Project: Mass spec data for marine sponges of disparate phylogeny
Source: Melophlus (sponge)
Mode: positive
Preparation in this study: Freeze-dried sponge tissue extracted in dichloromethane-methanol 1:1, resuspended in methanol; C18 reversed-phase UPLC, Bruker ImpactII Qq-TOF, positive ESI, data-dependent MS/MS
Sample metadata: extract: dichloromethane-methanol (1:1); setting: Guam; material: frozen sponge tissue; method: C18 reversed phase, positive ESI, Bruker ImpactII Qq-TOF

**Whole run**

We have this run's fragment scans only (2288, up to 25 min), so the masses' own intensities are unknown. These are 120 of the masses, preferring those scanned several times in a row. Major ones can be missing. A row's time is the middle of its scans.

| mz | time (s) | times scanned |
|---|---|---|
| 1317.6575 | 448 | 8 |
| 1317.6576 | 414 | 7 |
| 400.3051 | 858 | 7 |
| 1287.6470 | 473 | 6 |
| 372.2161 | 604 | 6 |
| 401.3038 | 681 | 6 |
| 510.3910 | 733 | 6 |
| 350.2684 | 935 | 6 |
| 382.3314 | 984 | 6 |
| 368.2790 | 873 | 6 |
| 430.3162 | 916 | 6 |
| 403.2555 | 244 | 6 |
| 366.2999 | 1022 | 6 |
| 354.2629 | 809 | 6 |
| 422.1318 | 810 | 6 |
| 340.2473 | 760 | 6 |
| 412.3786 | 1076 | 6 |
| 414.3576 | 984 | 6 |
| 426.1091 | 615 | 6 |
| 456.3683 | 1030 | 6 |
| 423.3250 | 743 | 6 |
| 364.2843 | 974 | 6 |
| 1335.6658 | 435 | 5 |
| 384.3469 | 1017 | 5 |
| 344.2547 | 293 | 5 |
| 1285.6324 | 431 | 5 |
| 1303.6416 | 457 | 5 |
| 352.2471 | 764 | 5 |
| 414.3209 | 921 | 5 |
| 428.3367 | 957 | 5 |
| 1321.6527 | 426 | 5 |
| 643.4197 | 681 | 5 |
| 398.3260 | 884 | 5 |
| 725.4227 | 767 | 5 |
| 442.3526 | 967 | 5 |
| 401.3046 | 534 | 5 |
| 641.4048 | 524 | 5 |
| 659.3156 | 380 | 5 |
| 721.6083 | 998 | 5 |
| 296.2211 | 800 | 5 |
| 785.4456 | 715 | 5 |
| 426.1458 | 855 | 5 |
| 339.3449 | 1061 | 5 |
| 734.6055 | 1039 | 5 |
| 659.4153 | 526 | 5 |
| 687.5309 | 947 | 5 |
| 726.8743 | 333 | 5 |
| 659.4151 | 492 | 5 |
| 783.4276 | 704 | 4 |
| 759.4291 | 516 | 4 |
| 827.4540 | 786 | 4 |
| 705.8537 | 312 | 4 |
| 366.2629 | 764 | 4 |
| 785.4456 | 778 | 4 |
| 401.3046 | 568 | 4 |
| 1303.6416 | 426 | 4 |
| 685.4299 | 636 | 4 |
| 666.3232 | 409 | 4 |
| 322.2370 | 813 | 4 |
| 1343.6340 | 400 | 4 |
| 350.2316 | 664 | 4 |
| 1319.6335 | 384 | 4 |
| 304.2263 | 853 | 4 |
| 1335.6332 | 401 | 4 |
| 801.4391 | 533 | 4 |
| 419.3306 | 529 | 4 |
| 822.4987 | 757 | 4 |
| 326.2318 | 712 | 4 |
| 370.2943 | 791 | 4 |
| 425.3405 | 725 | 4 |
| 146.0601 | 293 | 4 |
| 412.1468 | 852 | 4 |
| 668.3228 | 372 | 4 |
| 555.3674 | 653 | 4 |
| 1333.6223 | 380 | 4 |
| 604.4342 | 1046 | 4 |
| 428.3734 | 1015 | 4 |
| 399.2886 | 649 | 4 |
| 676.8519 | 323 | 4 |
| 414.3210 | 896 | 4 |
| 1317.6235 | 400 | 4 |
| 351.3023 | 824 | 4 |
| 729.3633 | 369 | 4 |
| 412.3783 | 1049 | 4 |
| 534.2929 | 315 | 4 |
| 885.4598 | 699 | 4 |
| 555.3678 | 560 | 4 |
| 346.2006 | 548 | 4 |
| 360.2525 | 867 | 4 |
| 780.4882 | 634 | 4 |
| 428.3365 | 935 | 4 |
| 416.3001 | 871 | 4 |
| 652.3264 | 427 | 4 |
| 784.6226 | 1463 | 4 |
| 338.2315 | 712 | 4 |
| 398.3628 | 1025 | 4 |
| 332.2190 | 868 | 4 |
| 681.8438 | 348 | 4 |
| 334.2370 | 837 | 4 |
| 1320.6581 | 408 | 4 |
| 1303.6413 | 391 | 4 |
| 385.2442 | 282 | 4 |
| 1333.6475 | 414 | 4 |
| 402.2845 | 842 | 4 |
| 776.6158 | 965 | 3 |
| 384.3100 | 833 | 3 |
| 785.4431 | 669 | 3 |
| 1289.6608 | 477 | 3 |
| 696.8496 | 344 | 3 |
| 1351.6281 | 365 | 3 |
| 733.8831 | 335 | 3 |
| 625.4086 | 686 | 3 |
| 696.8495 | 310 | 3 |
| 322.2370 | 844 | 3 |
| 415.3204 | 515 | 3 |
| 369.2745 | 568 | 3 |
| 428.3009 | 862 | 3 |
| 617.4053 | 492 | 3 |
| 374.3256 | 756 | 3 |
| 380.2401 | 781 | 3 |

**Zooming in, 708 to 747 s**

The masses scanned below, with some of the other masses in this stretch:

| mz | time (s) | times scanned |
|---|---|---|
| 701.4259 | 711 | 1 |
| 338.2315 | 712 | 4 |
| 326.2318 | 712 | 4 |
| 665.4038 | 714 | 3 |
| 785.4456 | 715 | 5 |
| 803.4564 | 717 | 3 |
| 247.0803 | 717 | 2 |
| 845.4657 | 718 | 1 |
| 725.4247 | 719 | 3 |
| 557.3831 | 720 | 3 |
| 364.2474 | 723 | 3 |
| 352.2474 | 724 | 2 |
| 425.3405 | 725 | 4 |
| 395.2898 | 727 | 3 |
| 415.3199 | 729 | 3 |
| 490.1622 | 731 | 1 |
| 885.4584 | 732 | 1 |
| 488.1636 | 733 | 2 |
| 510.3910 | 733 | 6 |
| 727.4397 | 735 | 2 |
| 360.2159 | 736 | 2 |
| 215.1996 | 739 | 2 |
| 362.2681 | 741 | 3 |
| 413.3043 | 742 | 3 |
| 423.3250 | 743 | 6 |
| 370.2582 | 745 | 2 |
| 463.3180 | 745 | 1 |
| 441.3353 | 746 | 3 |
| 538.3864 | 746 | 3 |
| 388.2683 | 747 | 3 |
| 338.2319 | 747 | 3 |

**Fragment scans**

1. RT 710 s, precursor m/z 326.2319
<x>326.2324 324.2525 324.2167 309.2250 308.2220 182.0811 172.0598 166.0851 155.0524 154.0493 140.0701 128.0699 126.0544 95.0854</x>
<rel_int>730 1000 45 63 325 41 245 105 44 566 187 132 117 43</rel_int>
Fragment formulas: 308.2220 C18H30NO3+, 172.0598 C7H10NO4+, 154.0493 C7H8NO3+. C18H32NO4+; most likely C18H31NO4 as [M+H]+. No structure assigned.

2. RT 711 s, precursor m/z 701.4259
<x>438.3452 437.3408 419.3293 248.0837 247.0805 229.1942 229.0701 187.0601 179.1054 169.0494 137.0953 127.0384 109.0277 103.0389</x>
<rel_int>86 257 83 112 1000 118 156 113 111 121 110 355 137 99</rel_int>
Assigned ions: 437.3408 C30H45O2+, 247.0805 C10H15O7+, 127.0384 C6H7O3+. C40H61O10+; most likely C40H60O10 as [M+H]+. No structure assigned.

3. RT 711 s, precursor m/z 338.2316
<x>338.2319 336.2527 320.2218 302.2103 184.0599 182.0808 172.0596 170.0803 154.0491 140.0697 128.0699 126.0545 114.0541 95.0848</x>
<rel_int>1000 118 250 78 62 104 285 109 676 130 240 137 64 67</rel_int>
C19H32NO4+; most likely C19H31NO4 as [M+H]+. No structure assigned.

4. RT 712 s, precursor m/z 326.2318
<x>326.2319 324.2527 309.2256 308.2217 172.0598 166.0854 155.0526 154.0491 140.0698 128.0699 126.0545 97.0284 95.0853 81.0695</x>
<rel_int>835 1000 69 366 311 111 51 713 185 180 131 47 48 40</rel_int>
Fragments: 308.2217 C18H30NO3+, 172.0598 C7H10NO4+, 154.0491 C7H8NO3+. C18H32NO4+; most likely C18H31NO4 as [M+H]+. No structure assigned.

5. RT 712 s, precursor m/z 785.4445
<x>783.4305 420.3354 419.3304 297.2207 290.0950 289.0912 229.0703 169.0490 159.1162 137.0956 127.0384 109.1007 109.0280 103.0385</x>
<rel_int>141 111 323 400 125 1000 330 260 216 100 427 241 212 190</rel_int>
Assigned product ions: 297.2207 C21H29O+, 289.0912 C12H17O8+, 229.0703 C10H13O6+, 127.0384 C6H7O3+. The ion is C44H65O12+.

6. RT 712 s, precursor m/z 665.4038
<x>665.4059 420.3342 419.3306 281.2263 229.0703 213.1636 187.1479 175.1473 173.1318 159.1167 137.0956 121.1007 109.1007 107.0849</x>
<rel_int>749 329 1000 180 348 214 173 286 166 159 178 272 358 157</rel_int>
Fragments: 419.3306 C30H43O+, 229.0703 C10H13O6+, 175.1473 C13H19+, 109.1007 C8H13+. The ion is C40H57O8+.

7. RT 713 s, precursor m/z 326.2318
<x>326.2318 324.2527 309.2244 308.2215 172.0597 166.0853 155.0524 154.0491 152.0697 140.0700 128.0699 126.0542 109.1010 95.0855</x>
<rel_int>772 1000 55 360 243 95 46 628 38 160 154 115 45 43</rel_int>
Fragments: 308.2215 C18H30NO3+, 172.0597 C7H10NO4+, 154.0491 C7H8NO3+, 140.0700 C7H10NO2+, 128.0699 C6H10NO2+, 126.0542 C6H8NO2+. C18H32NO4+; most likely C18H31NO4 as [M+H]+. No structure assigned.

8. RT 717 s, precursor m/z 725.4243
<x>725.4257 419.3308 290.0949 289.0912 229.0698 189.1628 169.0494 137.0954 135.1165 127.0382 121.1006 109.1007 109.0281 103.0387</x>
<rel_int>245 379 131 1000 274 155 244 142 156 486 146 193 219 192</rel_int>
Fragment formulas: 419.3308 C30H43O+, 289.0912 C12H17O8+, 229.0698 C10H13O6+, 169.0494 C8H9O4+, 127.0382 C6H7O3+, 109.0281 C6H5O2+. The ion is C42H61O10+.

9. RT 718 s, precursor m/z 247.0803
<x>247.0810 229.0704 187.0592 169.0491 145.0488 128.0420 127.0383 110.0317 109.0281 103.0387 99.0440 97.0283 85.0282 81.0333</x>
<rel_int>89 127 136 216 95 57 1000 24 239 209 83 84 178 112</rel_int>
Fragment formulas: 169.0491 C8H9O4+, 127.0383 C6H7O3+, 109.0281 C6H5O2+. The ion is C10H15O7+.

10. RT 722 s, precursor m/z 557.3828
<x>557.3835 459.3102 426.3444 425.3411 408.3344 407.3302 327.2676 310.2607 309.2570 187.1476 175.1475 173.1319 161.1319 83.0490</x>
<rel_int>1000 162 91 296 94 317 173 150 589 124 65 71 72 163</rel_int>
Peaks explained: 407.3302 C29H43O+, 309.2570 C23H33+. C34H53O6+; most likely C34H52O6 as [M+H]+. No structure assigned.

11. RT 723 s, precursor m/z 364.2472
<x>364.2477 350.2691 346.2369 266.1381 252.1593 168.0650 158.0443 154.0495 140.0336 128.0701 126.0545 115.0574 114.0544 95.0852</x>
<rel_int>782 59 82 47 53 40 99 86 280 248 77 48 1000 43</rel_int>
Fragment formulas: 158.0443 C6H8NO4+, 140.0336 C6H6NO3+, 128.0701 C6H10NO2+, 114.0544 C5H8NO2+. The ion is C21H34NO4+.

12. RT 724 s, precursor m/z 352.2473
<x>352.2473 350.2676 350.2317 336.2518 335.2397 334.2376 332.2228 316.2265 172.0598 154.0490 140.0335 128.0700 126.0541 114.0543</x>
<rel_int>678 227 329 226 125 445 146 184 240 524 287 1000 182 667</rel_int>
Assigned product ions: 154.0490 C7H8NO3+, 128.0700 C6H10NO2+, 114.0543 C5H8NO2+. C20H34NO4+; most likely C20H33NO4 as [M+H]+. No structure assigned.

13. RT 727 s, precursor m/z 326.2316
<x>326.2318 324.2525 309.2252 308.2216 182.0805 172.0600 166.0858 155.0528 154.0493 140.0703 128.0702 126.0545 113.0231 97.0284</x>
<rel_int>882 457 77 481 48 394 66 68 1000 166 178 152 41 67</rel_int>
Assigned ions: 308.2216 C18H30NO3+, 172.0600 C7H10NO4+, 154.0493 C7H8NO3+, 140.0703 C7H10NO2+, 128.0702 C6H10NO2+, 126.0545 C6H8NO2+. C18H32NO4+; most likely C18H31NO4 as [M+H]+. No structure assigned.

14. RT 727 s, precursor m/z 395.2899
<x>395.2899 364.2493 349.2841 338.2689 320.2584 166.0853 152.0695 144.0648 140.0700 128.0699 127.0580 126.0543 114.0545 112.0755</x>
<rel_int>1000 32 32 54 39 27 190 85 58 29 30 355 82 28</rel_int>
Fragments: 144.0648 C6H10NO3+, 140.0700 C7H10NO2+, 126.0543 C6H8NO2+, 114.0545 C5H8NO2+. The ion is C22H39N2O4+.

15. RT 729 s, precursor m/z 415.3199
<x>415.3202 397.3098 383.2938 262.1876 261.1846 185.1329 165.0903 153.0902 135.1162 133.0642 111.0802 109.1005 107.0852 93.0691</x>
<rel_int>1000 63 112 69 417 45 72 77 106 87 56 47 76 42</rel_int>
Assigned product ions: 383.2938 C26H39O2+, 261.1846 C17H25O2+, 153.0902 C9H13O2+, 135.1162 C10H15+, 133.0642 C9H9O+, 107.0852 C8H11+. The ion is C27H43O3+.

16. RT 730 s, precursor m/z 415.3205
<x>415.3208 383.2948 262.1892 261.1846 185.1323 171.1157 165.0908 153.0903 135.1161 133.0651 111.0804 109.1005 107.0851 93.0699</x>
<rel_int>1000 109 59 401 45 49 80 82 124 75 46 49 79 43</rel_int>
Assigned ions: 383.2948 C26H39O2+, 261.1846 C17H25O2+, 165.0908 C10H13O2+, 153.0903 C9H13O2+, 135.1161 C10H15+, 107.0851 C8H11+. The ion is C27H43O3+.

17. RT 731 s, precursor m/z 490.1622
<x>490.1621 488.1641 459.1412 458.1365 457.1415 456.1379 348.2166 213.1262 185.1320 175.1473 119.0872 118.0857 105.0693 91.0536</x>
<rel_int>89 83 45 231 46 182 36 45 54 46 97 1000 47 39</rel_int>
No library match. No confident formula. Mass differences fit CH4O to 458.1365. Fragments with one fitting formula: 118.0857 C5H12NO2+.

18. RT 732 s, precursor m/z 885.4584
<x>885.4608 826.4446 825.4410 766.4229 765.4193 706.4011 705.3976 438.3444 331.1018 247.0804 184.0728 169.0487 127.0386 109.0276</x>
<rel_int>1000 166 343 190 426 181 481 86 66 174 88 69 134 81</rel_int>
Assigned product ions: 705.3976 C40H58NaO9+, 247.0804 C10H15O7+. C46H70NaO15+; most likely C46H70O15 as [M+Na]+. No structure assigned.

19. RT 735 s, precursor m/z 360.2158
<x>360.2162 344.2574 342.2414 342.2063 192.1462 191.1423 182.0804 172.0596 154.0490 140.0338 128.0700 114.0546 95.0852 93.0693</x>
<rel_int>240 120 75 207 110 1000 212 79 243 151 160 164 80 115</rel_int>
Fragment formulas: 342.2063 C21H28NO3+, 191.1423 C13H19O+, 182.0804 C9H12NO3+, 154.0490 C7H8NO3+. The ion is C21H30NO4+.

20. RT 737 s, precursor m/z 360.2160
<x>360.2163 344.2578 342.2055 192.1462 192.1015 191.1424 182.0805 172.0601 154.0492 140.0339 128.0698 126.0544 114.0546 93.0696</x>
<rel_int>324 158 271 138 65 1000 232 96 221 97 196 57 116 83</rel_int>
Assigned ions: 342.2055 C21H28NO3+, 191.1424 C13H19O+, 182.0805 C9H12NO3+, 154.0492 C7H8NO3+. The ion is C21H30NO4+.

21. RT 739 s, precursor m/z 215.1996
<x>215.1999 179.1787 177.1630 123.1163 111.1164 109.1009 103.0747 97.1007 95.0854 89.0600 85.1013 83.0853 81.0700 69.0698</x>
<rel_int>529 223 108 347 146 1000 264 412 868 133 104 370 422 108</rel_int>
Fragment formulas: 109.1009 C8H13+, 97.1007 C7H13+, 95.0854 C7H11+, 81.0700 C6H9+. C13H27O2+; most likely C13H26O2 as [M+H]+. No structure assigned. Class: Fatty Acyls.

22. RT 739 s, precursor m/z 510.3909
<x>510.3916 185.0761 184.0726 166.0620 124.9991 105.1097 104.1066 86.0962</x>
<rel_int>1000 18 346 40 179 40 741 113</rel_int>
Diagnostic: 184.0726 phosphocholine head group, 104.1066 choline. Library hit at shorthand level: LPC O-18:0 | C26H56NO6P | [M+H]+. Class: ether lysophosphatidylcholine.

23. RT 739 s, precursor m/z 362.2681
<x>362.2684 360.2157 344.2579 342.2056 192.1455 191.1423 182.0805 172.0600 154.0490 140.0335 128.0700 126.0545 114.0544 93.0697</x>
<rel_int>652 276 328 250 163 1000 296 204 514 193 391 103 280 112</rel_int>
Assigned product ions: 191.1423 C13H19O+, 154.0490 C7H8NO3+, 128.0700 C6H10NO2+. The ion is C22H36NO3+.

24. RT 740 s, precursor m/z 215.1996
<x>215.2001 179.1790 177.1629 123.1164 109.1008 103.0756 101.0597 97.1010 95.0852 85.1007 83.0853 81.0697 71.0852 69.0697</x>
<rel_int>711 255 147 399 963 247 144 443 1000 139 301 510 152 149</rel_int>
Assigned ions: 109.1008 C8H13+, 97.1010 C7H13+, 95.0852 C7H11+, 81.0697 C6H9+. C13H27O2+; most likely C13H26O2 as [M+H]+. No structure assigned.

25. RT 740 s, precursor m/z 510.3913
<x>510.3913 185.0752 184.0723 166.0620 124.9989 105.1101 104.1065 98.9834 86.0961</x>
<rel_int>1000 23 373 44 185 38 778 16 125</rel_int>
Diagnostic: 184.0723 phosphocholine head group, 104.1065 choline. C26H56NO6P, seen as [M+H]+: LPC O-18:0. Belongs to ether lysophosphatidylcholine.

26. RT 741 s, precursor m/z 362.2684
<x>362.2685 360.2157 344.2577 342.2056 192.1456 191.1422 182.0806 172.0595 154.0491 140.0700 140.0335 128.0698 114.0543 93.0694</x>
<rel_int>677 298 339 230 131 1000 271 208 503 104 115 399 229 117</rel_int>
The ion is C22H36NO3+.

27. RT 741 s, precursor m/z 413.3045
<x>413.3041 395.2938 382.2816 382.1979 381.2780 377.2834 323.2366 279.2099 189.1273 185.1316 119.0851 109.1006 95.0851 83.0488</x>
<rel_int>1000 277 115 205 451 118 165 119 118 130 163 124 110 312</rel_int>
Assigned product ions: 395.2938 C27H39O2+, 381.2780 C26H37O2+, 323.2366 C23H31O+, 83.0488 C5H7O+. The ion is C27H41O3+.

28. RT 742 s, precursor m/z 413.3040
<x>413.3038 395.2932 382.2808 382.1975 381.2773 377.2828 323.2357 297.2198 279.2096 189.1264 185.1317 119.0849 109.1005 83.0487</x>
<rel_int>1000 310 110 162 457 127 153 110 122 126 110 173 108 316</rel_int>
Fragments: 395.2932 C27H39O2+, 381.2773 C26H37O2+, 119.0849 C9H11+, 83.0487 C5H7O+. The ion is C27H41O3+. Class: Steroids and steroid derivatives.

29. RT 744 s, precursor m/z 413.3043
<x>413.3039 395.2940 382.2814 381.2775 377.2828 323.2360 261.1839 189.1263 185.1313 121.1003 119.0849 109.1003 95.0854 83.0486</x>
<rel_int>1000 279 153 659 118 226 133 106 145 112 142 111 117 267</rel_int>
Fragment formulas: 395.2940 C27H39O2+, 381.2775 C26H37O2+, 83.0486 C5H7O+. The ion is C27H41O3+. Class: Steroids and steroid derivatives.

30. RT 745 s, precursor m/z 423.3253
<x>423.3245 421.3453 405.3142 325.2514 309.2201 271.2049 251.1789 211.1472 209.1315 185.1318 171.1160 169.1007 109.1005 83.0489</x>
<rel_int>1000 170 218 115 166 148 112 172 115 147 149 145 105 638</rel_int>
Assigned ions: 405.3142 C29H41O+, 211.1472 C16H19+, 83.0489 C5H7O+. Best ion formula, uncertain: C29H43O2+.

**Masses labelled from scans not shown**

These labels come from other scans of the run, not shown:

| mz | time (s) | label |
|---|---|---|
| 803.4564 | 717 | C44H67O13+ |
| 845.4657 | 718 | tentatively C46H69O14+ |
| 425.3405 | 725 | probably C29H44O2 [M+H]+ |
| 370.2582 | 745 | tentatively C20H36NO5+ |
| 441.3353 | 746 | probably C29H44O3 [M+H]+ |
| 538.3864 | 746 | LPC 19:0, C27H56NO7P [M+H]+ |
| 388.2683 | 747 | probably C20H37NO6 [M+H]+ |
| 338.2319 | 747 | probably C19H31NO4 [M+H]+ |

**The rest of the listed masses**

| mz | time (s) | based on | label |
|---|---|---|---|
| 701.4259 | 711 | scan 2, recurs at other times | probably C40H60O10 [M+H]+ (perhaps background, or a peak's tail) |
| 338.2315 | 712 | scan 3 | probably C19H31NO4 [M+H]+ |
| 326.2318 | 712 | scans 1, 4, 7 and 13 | probably C18H31NO4 [M+H]+ |
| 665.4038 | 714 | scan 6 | C40H57O8+ |
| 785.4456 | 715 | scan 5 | C44H65O12+ |
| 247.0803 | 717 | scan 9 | C10H15O7+ |
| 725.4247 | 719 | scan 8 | C42H61O10+ |
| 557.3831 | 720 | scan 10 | probably C34H52O6 [M+H]+ |
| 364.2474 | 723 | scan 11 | C21H34NO4+ |
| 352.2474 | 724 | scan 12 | probably C20H33NO4 [M+H]+ |
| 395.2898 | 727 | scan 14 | C22H39N2O4+ |
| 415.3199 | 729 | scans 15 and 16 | C27H43O3+ |
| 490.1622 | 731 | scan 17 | unknown |
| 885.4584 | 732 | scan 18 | probably C46H70O15 [M+Na]+ |
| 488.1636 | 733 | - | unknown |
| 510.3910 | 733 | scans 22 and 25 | putatively LPC O-18:0, C26H56NO6P [M+H]+ |
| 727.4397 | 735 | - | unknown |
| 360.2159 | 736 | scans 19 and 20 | C21H30NO4+ |
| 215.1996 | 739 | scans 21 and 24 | probably C13H26O2 [M+H]+ |
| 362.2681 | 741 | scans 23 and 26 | C22H36NO3+ |
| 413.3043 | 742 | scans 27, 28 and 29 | C27H41O3+ |
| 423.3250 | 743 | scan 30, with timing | probably [M+H-H2O]+ of the molecule that gives 441.3353 (C29H44O3) |
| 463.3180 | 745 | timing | probably [M+Na]+ of the molecule that gives 441.3353 (C29H44O3) |

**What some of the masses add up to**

- At 746 s, 3 masses probably come from one molecule, C29H44O3: 441.3353 [M+H]+, 463.3180 [M+Na]+ and 423.3250 [M+H-H2O]+.